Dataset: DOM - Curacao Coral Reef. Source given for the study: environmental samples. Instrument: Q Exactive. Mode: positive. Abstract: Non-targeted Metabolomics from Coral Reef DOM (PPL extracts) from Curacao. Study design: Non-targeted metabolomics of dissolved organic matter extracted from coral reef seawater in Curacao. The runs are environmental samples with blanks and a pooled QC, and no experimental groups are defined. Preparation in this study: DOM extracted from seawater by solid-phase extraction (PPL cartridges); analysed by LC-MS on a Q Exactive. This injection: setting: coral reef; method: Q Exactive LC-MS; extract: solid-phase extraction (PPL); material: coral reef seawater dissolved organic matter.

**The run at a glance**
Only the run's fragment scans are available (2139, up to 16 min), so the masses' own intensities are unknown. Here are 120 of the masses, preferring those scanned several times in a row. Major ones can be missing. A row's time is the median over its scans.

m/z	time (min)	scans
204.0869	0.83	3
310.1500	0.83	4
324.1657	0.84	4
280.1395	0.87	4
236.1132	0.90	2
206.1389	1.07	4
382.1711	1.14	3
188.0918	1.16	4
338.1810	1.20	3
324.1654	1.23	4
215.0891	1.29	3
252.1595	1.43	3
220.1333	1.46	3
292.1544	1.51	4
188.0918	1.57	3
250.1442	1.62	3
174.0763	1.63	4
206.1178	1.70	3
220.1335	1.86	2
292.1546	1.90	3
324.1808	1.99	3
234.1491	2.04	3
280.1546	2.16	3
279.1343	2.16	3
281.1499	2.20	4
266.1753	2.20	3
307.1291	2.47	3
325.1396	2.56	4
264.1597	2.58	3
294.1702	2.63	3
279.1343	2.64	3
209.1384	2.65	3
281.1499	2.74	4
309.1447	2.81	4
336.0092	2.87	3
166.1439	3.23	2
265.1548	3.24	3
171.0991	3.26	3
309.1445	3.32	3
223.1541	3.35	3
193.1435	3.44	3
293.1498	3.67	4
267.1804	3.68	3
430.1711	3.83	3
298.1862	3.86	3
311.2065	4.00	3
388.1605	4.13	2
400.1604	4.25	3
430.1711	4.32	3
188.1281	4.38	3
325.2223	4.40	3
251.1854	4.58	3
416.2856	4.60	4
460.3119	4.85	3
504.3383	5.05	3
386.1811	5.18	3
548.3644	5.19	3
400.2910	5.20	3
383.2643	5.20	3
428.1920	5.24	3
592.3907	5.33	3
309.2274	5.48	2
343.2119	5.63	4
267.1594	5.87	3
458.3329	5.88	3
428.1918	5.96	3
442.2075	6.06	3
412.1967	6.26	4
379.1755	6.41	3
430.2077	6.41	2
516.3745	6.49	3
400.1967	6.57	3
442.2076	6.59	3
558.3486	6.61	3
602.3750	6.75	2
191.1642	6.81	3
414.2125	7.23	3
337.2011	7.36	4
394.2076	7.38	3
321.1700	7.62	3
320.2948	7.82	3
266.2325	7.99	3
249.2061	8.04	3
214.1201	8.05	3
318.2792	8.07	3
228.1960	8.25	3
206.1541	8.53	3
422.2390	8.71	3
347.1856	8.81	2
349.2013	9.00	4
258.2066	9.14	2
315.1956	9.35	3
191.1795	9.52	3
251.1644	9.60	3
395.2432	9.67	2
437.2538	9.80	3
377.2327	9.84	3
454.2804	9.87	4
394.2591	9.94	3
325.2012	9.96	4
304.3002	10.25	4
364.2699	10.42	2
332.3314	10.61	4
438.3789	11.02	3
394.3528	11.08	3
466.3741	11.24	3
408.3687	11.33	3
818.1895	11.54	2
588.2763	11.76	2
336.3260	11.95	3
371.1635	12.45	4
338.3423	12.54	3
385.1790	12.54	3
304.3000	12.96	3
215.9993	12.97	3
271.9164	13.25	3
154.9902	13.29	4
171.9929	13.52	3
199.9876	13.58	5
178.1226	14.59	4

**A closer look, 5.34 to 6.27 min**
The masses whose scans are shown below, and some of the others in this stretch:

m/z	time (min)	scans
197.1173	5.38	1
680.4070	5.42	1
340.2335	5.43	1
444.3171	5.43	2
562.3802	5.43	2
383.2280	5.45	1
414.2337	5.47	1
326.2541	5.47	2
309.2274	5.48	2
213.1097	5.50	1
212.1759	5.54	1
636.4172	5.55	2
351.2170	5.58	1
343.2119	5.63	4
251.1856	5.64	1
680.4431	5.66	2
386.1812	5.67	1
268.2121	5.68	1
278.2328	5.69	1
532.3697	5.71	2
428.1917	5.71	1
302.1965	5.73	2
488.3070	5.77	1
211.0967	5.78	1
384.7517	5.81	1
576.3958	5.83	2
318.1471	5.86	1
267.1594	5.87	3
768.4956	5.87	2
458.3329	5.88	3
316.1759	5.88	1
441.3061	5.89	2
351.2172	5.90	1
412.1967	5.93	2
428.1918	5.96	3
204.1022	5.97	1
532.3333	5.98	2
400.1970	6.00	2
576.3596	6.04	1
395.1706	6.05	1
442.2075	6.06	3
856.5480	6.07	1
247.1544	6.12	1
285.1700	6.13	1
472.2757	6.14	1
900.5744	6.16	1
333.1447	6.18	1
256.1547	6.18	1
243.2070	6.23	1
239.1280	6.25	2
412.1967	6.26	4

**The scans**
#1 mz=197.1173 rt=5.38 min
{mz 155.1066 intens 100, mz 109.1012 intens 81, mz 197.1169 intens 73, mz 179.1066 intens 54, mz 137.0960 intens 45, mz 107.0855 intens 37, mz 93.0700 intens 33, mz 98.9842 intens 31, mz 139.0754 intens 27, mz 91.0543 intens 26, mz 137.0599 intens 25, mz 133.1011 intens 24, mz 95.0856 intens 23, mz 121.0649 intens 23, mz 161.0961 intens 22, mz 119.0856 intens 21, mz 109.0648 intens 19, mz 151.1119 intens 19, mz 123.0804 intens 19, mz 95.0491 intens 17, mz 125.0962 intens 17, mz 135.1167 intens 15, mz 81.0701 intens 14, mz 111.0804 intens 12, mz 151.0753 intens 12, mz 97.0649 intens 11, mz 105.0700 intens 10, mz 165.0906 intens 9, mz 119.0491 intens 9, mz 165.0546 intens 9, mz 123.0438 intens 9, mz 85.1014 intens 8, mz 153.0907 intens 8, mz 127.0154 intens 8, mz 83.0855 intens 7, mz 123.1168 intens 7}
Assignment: Tentatively Loliolide, CC1(C)CC(O)CC2(C)OC(=O)C=C12 (C11H16O3, [M+H]+).
Annotated peaks: 81.0701: C6H9+; 83.0855: C6H11+; 85.1014: C6H13+; 91.0543: C7H7+; 93.0700: C7H9+; 95.0491: C6H7O+; 95.0856: C7H11+; 97.0649: C6H9O+; 105.0700: C8H9+; 107.0855: C8H11+; 109.0648: C7H9O+; 109.1012: C8H13+; 111.0804: C7H11O+; 119.0491: C8H7O+; 119.0856: C9H11+; 121.0649: C8H9O+; 123.0438: C7H7O2+; 123.0804: C8H11O+; 123.1168: C9H15+; 125.0962: C8H13O+; 133.1011: C10H13+; 135.1167: C10H15+; 137.0599: C8H9O2+; 137.0960: C9H13O+; 139.0754: C8H11O2+; 151.0753: C9H11O2+; 151.1119: C10H15O+; 153.0907: C9H13O2+; 155.1066: C9H15O2+; 161.0961: C11H13O+; 165.0906: C10H13O2+; 179.1066: C11H15O2+; 197.1169: C11H17O3+ precursor
Possible structures for C11H16O3 [M+H]+ (probability): Loliolide, CC1(C)CC(O)CC2(C)OC(=O)C=C12 (53%); 2-acetyl-4,4,6-trimethylcyclohexane-1,3-dione, CC(=O)C1C(=O)C(C)CC(C)(C)C1=O (3%); none of these (44%)

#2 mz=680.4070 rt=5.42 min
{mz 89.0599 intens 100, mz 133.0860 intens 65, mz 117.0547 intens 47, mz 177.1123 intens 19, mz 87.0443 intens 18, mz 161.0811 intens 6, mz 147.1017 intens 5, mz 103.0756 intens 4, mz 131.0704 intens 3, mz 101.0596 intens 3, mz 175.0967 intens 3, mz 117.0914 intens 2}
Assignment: Ion C29H62NO16+, likely [M+NH4]+ of C29H58O16; structure open.
Annotated peaks: 87.0443: C4H7O2+; 89.0599: C4H9O2+; 117.0547: C5H9O3+; 133.0860: C6H13O3+; 147.1017: C7H15O3+; 161.0811: C7H13O4+; 177.1123: C8H17O4+
Possible structures for C29H58O16 [M+NH4]+ (probability): O=C(O)CCOCCOCCOCCOCCOCCOCCOCCOCCOCCOCCOCCOCCOCCO (21%); COC(=O)COCCOCCOCCOCCOCCOCCOCCOCCOCCOCCOCCOCCOCCO (11%); O=COCCOCCOCCOCCOCCOCCOCCOCCOCCOCCOCCOCCOCCOCCO (in silico) (4%); none of these (64%)

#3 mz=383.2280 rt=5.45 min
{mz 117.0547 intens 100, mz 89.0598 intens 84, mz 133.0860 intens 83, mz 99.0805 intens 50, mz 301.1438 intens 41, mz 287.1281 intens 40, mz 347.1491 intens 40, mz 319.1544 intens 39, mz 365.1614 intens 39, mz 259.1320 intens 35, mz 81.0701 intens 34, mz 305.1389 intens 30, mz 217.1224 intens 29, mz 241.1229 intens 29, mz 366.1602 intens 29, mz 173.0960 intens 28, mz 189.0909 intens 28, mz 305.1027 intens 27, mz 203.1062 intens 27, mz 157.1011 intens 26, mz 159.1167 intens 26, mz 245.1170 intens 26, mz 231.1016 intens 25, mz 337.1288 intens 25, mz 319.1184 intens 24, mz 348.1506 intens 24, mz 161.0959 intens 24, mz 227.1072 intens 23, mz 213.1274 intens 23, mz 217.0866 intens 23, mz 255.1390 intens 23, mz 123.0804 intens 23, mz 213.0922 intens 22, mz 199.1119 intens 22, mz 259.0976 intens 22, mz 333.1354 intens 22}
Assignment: By mass alone: 159.1167 C12H15+, 157.1011 C12H13+, 133.0860 C6H13O3+, 123.0804 C8H11O+, 117.0547 C5H9O3+, 99.0805 C6H11O+, 89.0598 C4H9O2+, 81.0701 C6H9+. Possible markers: 133.0860 (polyethylene glycol unit), 89.0598 (polyethylene glycol unit). Formula candidates: C17H35O9+ 0.16. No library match.

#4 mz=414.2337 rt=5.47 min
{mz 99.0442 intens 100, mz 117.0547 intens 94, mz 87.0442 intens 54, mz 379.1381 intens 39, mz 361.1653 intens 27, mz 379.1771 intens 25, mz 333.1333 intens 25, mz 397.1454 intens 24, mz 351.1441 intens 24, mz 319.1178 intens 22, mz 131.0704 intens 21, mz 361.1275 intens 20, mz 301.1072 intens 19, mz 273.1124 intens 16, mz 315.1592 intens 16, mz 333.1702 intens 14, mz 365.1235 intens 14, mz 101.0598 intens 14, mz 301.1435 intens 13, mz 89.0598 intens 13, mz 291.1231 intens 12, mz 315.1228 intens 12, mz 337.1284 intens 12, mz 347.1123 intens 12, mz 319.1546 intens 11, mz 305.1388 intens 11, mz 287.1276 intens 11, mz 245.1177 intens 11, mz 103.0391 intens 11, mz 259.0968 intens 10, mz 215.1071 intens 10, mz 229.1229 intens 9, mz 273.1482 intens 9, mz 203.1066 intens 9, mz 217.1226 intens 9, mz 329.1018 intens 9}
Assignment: Ion formula probably C17H36NO10+. Another ion of the same compound would help confirm this. Much of the strong signal is not assigned to this ion.

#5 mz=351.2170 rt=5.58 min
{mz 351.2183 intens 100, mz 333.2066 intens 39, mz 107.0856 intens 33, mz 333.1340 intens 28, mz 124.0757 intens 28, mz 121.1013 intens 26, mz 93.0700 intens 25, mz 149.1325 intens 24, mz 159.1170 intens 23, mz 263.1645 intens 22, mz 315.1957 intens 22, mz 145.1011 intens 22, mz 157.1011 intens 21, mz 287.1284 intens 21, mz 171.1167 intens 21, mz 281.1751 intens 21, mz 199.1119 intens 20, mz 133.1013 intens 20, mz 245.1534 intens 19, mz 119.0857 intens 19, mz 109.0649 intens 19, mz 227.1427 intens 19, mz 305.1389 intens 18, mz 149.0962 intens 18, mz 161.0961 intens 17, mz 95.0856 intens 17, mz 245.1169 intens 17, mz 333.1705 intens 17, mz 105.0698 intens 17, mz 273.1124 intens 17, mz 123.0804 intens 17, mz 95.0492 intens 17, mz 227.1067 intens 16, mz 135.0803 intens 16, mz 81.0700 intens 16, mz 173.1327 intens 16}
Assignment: Ion C20H31O5+, likely [M+H]+ of C20H30O5; structure open.
Annotated peaks: 81.0700: C6H9+; 93.0700: C7H9+; 95.0492: C6H7O+; 95.0856: C7H11+; 105.0698: C8H9+; 107.0856: C8H11+; 109.0649: C7H9O+; 119.0857: C9H11+; 121.1013: C9H13+; 123.0804: C8H11O+; 133.1013: C10H13+; 135.0803: C9H11O+; 145.1011: C11H13+; 149.0962: C10H13O+; 149.1325: C11H17+; 157.1011: C12H13+; 159.1170: C12H15+; 161.0961: C11H13O+; 171.1167: C13H15+; 173.1327: C13H17+; 245.1534: C16H21O2+; 263.1645: C16H23O3+; 281.1751: C16H25O4+; 315.1957: C20H27O3+; 333.2066: C20H29O4+; 351.2183: C20H31O5+ precursor

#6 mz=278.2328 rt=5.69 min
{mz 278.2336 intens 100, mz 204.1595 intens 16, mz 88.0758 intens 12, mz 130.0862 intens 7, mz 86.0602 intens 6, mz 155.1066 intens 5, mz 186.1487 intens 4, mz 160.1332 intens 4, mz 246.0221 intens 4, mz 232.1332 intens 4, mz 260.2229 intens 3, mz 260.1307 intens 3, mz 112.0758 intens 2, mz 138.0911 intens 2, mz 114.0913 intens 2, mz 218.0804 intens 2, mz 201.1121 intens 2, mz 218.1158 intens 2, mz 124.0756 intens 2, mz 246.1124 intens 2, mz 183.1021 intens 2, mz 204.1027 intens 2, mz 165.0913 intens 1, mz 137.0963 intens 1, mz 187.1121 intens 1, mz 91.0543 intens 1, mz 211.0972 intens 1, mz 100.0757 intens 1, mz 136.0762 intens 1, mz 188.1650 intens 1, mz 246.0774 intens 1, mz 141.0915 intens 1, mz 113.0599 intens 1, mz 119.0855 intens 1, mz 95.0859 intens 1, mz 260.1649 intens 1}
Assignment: Ion C14H32NO4+, likely [M+H]+ of C14H31NO4; structure open.
Annotated peaks: 86.0602: C4H8NO+; 88.0758: C4H10NO+; 91.0543: C7H7+; 95.0859: C7H11+; 100.0757: C5H10NO+; 112.0758: C6H10NO+; 113.0599: C6H9O2+; 114.0913: C6H12NO+; 119.0855: C9H11+; 124.0756: C7H10NO+; 130.0862: C6H12NO2+; 137.0963: C9H13O+; 138.0911: C8H12NO+; 141.0915: C8H13O2+; 160.1332: C8H18NO2+; 188.1650: C10H22NO2+; 204.1595: C10H22NO3+; 260.2229: C14H30NO3+; 278.2336: C14H32NO4+ precursor
Possible structures for C14H31NO4 [M+H]+ (probability): 1-butoxy-3-[(3-butoxy-2-hydroxypropyl)amino]propan-2-ol, CCCCOCC(O)CNCC(O)COCCCC (29%); none of these (71%)

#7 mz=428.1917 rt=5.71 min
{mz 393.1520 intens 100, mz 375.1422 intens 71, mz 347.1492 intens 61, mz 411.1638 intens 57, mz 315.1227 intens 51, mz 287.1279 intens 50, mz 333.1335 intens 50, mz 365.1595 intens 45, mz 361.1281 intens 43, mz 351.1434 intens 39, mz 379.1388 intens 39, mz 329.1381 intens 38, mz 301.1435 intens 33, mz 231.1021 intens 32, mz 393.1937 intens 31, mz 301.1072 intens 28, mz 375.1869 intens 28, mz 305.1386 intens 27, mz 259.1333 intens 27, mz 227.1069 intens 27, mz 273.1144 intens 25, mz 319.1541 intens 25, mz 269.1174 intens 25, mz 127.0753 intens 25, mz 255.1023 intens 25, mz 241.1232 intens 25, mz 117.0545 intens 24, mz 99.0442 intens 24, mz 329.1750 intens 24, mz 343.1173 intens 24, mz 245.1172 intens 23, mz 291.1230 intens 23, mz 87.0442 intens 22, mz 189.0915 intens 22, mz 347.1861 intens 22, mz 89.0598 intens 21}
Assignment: Ion C20H30NO9+, likely [M+NH4]+ of C20H26O9; structure open.
Annotated peaks: 87.0442: C4H7O2+; 89.0598: C4H9O2+; 99.0442: C5H7O2+; 117.0545: C5H9O3+; 127.0753: C7H11O2+; 189.0915: C12H13O2+; 227.1069: C15H15O2+; 231.1021: C14H15O3+; 245.1172: C15H17O3+; 259.1333: C16H19O3+; 269.1174: C17H17O3+; 287.1279: C17H19O4+; 291.1230: C16H19O5+; 301.1072: C17H17O5+; 301.1435: C18H21O4+; 305.1386: C17H21O5+; 315.1227: C18H19O5+; 319.1541: C18H23O5+; 329.1381: C19H21O5+; 333.1335: C18H21O6+; 343.1173: C19H19O6+; 347.1492: C19H23O6+; 351.1434: C18H23O7+; 361.1281: C19H21O7+; 365.1595: C19H25O7+; 379.1388: C19H23O8+; 411.1638: C20H27O9+

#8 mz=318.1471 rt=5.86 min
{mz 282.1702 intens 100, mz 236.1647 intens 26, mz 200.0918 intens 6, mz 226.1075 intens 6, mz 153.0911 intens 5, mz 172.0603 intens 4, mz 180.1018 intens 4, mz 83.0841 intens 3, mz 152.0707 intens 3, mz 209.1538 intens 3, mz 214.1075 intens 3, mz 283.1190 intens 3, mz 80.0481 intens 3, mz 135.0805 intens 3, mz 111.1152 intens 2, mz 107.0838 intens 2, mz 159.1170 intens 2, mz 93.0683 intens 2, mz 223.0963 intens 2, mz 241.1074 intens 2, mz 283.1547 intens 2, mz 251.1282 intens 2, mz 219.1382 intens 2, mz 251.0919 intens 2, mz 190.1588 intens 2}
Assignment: Ion formula probably C15H25ClNO4+.
Annotated peaks: 153.0911: C9H13O2+; 200.0918: C9H14NO4+; 226.1075: C11H16NO4+; 236.1647: C14H22NO2+; 282.1702: C15H24NO4+
Possible structures for C15H24ClNO4 [M+H]+ (probability): CCOC(=O)C1CC2CCCC(Cl)C2NC1C(=O)OCC (15%); CCOC(=O)C1CC2CCC(Cl)CC2NC1C(=O)OCC (11%); none of these (74%)

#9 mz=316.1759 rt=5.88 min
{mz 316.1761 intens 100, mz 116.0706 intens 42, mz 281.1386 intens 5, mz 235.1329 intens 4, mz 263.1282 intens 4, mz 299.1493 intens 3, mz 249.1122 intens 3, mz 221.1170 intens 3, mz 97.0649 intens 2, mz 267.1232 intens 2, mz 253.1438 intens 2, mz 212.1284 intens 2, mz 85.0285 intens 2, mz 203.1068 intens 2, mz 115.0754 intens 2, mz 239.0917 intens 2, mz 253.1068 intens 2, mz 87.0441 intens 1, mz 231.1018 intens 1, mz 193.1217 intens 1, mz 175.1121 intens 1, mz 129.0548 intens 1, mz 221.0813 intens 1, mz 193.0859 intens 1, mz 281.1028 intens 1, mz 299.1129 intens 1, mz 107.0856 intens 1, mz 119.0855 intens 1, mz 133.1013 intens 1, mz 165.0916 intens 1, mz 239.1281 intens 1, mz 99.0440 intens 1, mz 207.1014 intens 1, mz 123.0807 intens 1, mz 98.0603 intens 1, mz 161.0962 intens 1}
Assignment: Ion formula probably C15H26NO6+. A better scan would help confirm this.
Annotated peaks: 85.0285: C4H5O2+; 97.0649: C6H9O+; 203.1068: C13H15O2+; 212.1284: C11H18NO3+; 221.1170: C13H17O3+; 235.1329: C14H19O3+; 249.1122: C14H17O4+; 253.1438: C14H21O4+; 263.1282: C15H19O4+; 267.1232: C14H19O5+; 281.1386: C15H21O5+; 299.1493: C15H23O6+; 316.1761: C15H26NO6+ precursor

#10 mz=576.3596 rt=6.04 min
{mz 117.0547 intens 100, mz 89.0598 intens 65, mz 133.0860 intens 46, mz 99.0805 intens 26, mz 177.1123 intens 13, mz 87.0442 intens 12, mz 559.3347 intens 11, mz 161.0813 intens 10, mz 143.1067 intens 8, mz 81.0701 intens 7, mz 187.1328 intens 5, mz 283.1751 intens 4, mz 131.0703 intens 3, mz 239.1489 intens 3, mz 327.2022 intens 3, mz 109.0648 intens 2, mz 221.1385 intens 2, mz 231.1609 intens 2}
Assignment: Ion C25H54NO13+, likely [M+NH4]+ of C25H50O13; structure open.
Annotated peaks: 81.0701: C6H9+; 87.0442: C4H7O2+; 89.0598: C4H9O2+; 99.0805: C6H11O+; 117.0547: C5H9O3+; 133.0860: C6H13O3+; 143.1067: C8H15O2+; 161.0813: C7H13O4+; 177.1123: C8H17O4+; 187.1328: C10H19O3+; 283.1751: C12H27O7+

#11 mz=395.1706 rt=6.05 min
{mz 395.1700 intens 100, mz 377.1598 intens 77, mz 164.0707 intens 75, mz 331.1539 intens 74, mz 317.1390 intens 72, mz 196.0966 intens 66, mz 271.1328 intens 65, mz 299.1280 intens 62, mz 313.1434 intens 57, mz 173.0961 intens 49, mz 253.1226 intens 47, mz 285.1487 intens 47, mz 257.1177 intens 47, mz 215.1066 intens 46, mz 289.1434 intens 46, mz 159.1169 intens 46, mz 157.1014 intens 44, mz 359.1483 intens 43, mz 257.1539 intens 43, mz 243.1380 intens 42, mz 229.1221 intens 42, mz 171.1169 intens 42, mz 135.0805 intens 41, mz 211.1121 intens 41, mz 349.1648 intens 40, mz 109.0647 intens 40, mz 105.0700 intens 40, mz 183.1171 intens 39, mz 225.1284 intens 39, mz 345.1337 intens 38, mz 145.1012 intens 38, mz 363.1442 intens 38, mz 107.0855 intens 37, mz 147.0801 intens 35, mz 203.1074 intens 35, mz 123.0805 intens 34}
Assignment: Ion C20H27O8+, likely [M+H]+ of C20H26O8; structure open.
Annotated peaks: 105.0700: C8H9+; 107.0855: C8H11+; 109.0647: C7H9O+; 123.0805: C8H11O+; 135.0805: C9H11O+; 145.1012: C11H13+; 147.0801: C10H11O+; 157.1014: C12H13+; 159.1169: C12H15+; 171.1169: C13H15+; 173.0961: C12H13O+; 183.1171: C14H15+; 203.1074: C13H15O2+; 211.1121: C15H15O+; 215.1066: C14H15O2+; 229.1221: C15H17O2+; 243.1380: C16H19O2+; 253.1226: C17H17O2+; 257.1177: C16H17O3+; 257.1539: C17H21O2+; 271.1328: C17H19O3+; 285.1487: C18H21O3+; 289.1434: C17H21O4+; 299.1280: C18H19O4+; 313.1434: C19H21O4+; 317.1390: C18H21O5+; 331.1539: C19H23O5+; 345.1337: C19H21O6+; 349.1648: C19H25O6+; 359.1483: C20H23O6+; 363.1442: C19H23O7+; 377.1598: C20H25O7+; 395.1700: C20H27O8+ precursor

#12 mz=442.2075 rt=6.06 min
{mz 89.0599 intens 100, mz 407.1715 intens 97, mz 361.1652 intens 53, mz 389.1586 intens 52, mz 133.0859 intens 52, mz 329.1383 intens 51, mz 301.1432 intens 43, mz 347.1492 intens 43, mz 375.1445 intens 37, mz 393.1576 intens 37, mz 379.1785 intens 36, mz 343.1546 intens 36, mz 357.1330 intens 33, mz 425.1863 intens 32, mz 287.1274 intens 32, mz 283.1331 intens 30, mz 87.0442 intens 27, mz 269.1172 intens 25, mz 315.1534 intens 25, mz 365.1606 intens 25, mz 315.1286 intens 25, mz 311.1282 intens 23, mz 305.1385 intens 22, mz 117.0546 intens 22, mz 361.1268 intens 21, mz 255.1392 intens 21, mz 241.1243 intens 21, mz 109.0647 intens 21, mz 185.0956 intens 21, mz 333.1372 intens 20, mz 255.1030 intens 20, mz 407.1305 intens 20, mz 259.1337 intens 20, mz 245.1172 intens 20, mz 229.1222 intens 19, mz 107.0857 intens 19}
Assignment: Composition C21H32NO9+; not identified further.
Annotated peaks: 87.0442: C4H7O2+; 89.0599: C4H9O2+; 107.0857: C8H11+; 109.0647: C7H9O+; 117.0546: C5H9O3+; 133.0859: C6H13O3+; 185.0956: C13H13O+; 229.1222: C15H17O2+; 245.1172: C15H17O3+; 259.1337: C16H19O3+; 283.1331: C18H19O3+; 301.1432: C18H21O4+; 305.1385: C17H21O5+; 311.1282: C19H19O4+; 329.1383: C19H21O5+; 343.1546: C20H23O5+; 347.1492: C19H23O6+; 357.1330: C20H21O6+; 361.1652: C20H25O6+; 365.1606: C19H25O7+; 375.1445: C20H23O7+; 389.1586: C21H25O7+; 407.1715: C21H27O8+

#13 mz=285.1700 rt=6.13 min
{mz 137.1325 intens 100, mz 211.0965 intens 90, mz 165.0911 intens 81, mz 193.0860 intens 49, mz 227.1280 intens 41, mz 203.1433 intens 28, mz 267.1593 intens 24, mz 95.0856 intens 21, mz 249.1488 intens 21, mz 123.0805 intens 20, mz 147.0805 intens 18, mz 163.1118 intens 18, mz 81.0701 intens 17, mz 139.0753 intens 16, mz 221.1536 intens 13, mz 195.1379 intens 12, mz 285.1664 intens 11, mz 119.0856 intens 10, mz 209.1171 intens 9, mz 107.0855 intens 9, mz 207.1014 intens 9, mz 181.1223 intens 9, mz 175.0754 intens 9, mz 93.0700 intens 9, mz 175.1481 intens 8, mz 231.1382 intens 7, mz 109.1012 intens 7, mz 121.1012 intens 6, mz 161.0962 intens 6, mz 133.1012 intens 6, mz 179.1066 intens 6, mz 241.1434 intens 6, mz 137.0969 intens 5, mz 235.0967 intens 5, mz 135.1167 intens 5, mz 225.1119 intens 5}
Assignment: Composition C15H25O5+; not identified further.
Annotated peaks: 81.0701: C6H9+; 93.0700: C7H9+; 95.0856: C7H11+; 107.0855: C8H11+; 109.1012: C8H13+; 119.0856: C9H11+; 121.1012: C9H13+; 123.0805: C8H11O+; 133.1012: C10H13+; 135.1167: C10H15+; 137.0969: C9H13O+; 137.1325: C10H17+; 139.0753: C8H11O2+; 147.0805: C10H11O+; 163.1118: C11H15O+; 165.0911: C10H13O2+; 175.1481: C13H19+; 179.1066: C11H15O2+; 181.1223: C11H17O2+; 195.1379: C12H19O2+; 203.1433: C14H19O+; 207.1014: C12H15O3+; 209.1171: C12H17O3+; 211.0965: C11H15O4+; 221.1536: C14H21O2+; 225.1119: C12H17O4+; 227.1280: C12H19O4+; 231.1382: C15H19O2+; 241.1434: C13H21O4+; 249.1488: C15H21O3+; 267.1593: C15H23O4+; 285.1664: C15H25O5+ precursor

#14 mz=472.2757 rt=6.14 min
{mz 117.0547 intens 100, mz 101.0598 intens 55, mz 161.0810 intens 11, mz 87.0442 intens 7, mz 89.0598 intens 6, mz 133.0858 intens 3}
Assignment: Ion C20H42NO11+, likely [M+NH4]+ of C20H38O11; structure open.
Annotated peaks: 87.0442: C4H7O2+; 89.0598: C4H9O2+; 101.0598: C5H9O2+; 117.0547: C5H9O3+; 161.0810: C7H13O4+

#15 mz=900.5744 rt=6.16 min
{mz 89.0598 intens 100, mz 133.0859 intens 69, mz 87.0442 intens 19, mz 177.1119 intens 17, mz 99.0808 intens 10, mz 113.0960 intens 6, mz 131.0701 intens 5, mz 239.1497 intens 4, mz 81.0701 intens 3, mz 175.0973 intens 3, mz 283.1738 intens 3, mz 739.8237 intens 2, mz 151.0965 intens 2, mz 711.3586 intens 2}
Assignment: Ion formula probably C40H86NO20+.
Annotated peaks: 87.0442: C4H7O2+; 89.0598: C4H9O2+; 99.0808: C6H11O+; 113.0960: C7H13O+; 131.0701: C6H11O3+; 133.0859: C6H13O3+; 177.1119: C8H17O4+

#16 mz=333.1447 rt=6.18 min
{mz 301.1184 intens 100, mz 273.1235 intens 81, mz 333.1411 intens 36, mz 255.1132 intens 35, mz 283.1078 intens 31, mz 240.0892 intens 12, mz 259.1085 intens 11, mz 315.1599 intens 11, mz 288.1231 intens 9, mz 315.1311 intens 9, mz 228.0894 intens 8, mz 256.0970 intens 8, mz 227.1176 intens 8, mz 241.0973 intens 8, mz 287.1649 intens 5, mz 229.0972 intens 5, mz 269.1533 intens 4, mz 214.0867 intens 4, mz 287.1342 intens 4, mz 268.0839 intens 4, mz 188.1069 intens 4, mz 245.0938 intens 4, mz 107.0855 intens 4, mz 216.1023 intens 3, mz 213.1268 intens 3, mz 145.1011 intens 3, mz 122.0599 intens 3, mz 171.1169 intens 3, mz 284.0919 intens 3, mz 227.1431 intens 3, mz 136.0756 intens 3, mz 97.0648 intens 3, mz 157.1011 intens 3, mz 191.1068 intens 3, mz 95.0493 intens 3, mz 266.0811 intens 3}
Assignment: Ion C17H21N2O5+, likely [M+H]+ of C17H20N2O5; structure open.
Annotated peaks: 214.0867: C13H12NO2+; 227.1176: C14H15N2O+; 229.0972: C13H13N2O2+; 240.0892: C14H12N2O2+•; 241.0973: C14H13N2O2+; 255.1132: C15H15N2O2+; 256.0970: C15H14NO3+; 259.1085: C14H15N2O3+; 273.1235: C15H17N2O3+; 283.1078: C16H15N2O3+; 288.1231: C16H18NO4+; 301.1184: C16H17N2O4+; 333.1411: C17H21N2O5+ precursor

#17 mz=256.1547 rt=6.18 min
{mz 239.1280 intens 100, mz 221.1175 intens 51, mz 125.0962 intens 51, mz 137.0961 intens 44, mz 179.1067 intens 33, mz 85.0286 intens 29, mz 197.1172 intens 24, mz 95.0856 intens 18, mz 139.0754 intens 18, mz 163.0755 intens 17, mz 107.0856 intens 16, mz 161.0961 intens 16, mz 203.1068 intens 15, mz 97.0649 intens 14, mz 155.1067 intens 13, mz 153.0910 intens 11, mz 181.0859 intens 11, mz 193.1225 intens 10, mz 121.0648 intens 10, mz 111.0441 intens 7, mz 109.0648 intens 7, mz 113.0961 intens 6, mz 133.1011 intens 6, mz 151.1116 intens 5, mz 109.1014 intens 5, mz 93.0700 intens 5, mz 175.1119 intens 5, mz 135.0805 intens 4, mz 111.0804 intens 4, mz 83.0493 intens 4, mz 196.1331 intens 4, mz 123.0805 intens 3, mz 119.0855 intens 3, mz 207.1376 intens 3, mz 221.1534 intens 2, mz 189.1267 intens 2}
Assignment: Ion C13H22NO4+, likely [M+NH4]+ of C13H18O4; structure open.
Annotated peaks: 85.0286: C4H5O2+; 93.0700: C7H9+; 95.0856: C7H11+; 97.0649: C6H9O+; 107.0856: C8H11+; 109.0648: C7H9O+; 109.1014: C8H13+; 111.0441: C6H7O2+; 111.0804: C7H11O+; 113.0961: C7H13O+; 121.0648: C8H9O+; 125.0962: C8H13O+; 133.1011: C10H13+; 135.0805: C9H11O+; 137.0961: C9H13O+; 139.0754: C8H11O2+; 151.1116: C10H15O+; 153.0910: C9H13O2+; 155.1067: C9H15O2+; 161.0961: C11H13O+; 163.0755: C10H11O2+; 175.1119: C12H15O+; 179.1067: C11H15O2+; 181.0859: C10H13O3+; 193.1225: C12H17O2+; 197.1172: C11H17O3+; 203.1068: C13H15O2+; 221.1175: C13H17O3+; 239.1280: C13H19O4+

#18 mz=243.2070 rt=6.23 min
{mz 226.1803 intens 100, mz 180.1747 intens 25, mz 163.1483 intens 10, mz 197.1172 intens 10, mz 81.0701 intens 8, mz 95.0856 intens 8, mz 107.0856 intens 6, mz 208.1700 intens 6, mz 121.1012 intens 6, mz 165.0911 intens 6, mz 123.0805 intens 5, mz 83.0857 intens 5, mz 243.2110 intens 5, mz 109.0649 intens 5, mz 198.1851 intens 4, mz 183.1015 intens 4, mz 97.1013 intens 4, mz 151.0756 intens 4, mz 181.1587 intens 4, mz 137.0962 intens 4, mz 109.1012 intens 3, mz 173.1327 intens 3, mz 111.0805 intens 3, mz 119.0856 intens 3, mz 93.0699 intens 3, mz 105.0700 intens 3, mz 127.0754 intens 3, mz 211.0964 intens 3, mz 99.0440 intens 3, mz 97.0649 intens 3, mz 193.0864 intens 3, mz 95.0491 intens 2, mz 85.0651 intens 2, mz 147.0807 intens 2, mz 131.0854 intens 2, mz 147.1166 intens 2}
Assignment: Ion C13H27N2O2+, likely [M+H]+ of C13H26N2O2; structure open.
Annotated peaks: 81.0701: C6H9+; 83.0857: C6H11+; 95.0856: C7H11+; 97.1013: C7H13+; 107.0856: C8H11+; 109.0649: C7H9O+; 121.1012: C9H13+; 123.0805: C8H11O+; 163.1483: C12H19+; 180.1747: C12H22N+; 198.1851: C12H24NO+; 208.1700: C13H22NO+; 226.1803: C13H24NO2+
Possible structures for C13H26N2O2 [M+H]+ (probability): tridecanediamide, NC(=O)CCCCCCCCCCCC(N)=O (39%); none of these (61%)

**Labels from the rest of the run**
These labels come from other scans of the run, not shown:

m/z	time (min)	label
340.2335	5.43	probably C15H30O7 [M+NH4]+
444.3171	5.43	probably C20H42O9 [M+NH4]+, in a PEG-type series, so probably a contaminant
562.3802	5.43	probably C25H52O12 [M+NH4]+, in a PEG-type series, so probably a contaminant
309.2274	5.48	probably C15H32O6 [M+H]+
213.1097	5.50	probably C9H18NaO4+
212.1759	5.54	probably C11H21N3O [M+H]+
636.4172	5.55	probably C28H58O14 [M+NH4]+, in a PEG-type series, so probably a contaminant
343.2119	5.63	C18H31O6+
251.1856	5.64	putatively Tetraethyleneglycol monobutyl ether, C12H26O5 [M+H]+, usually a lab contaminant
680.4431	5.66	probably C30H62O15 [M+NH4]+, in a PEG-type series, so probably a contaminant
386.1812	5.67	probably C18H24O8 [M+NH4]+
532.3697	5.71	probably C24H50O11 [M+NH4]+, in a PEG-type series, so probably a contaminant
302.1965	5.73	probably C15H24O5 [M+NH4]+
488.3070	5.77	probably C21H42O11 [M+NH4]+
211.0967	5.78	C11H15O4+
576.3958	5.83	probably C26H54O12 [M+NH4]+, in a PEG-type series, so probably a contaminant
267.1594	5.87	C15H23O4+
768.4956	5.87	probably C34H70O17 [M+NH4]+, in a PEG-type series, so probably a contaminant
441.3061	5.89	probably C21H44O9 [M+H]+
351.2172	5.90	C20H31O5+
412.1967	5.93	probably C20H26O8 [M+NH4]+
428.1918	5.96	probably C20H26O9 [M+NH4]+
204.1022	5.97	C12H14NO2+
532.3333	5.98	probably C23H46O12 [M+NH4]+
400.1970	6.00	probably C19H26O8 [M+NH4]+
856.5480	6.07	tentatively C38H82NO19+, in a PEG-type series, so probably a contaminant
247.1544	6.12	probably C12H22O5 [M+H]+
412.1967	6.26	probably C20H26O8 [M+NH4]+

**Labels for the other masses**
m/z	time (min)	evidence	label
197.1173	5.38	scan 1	tentatively Loliolide, C11H16O3 [M+H]+
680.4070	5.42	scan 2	probably C29H58O16 [M+NH4]+
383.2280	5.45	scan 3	no label
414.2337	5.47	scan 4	tentatively C17H36NO10+ (the spectrum may be mixed)
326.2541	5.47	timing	probably [M+NH4]+ of the molecule that gives 309.2274 (C15H32O6)
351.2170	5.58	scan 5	probably C20H30O5 [M+H]+
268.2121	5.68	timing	probably [M+NH4]+ of the molecule that gives 251.1856 (putatively Tetraethyleneglycol monobutyl ether), usually a lab contaminant
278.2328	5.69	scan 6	probably C14H31NO4 [M+H]+
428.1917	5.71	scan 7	probably C20H26O9 [M+NH4]+
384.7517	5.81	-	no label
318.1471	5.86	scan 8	tentatively C15H25ClNO4+
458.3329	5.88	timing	probably [M+NH4]+ of the molecule that gives 441.3061 (C21H44O9)
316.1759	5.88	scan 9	tentatively C15H26NO6+
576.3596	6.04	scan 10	probably C25H50O13 [M+NH4]+
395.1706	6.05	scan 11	probably C20H26O8 [M+H]+
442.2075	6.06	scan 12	C21H32NO9+
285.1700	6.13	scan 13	C15H25O5+
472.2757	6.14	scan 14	probably C20H38O11 [M+NH4]+
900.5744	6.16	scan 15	tentatively C40H86NO20+, in a PEG-type series, so probably a contaminant
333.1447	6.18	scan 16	probably C17H20N2O5 [M+H]+
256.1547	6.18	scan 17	probably C13H18O4 [M+NH4]+
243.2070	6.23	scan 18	probably C13H26N2O2 [M+H]+
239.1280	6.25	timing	probably [M+H]+ of the molecule that gives 256.1547 (C13H18O4)

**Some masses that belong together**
- At 5.48 min, 2 masses probably come from one molecule, C15H32O6: 309.2274 [M+H]+ and 326.2541 [M+NH4]+.
- At 5.64 min, 2 masses probably come from one molecule, putatively Tetraethyleneglycol monobutyl ether (C12H26O5), usually a lab contaminant: 251.1856 [M+H]+ and 268.2121 [M+NH4]+.
- At 5.89 min, 2 masses probably come from one molecule, C21H44O9: 441.3061 [M+H]+ and 458.3329 [M+NH4]+.
- At 6.18 min, 2 masses probably come from one molecule, C13H18O4: 256.1547 [M+NH4]+ and 239.1280 [M+H]+.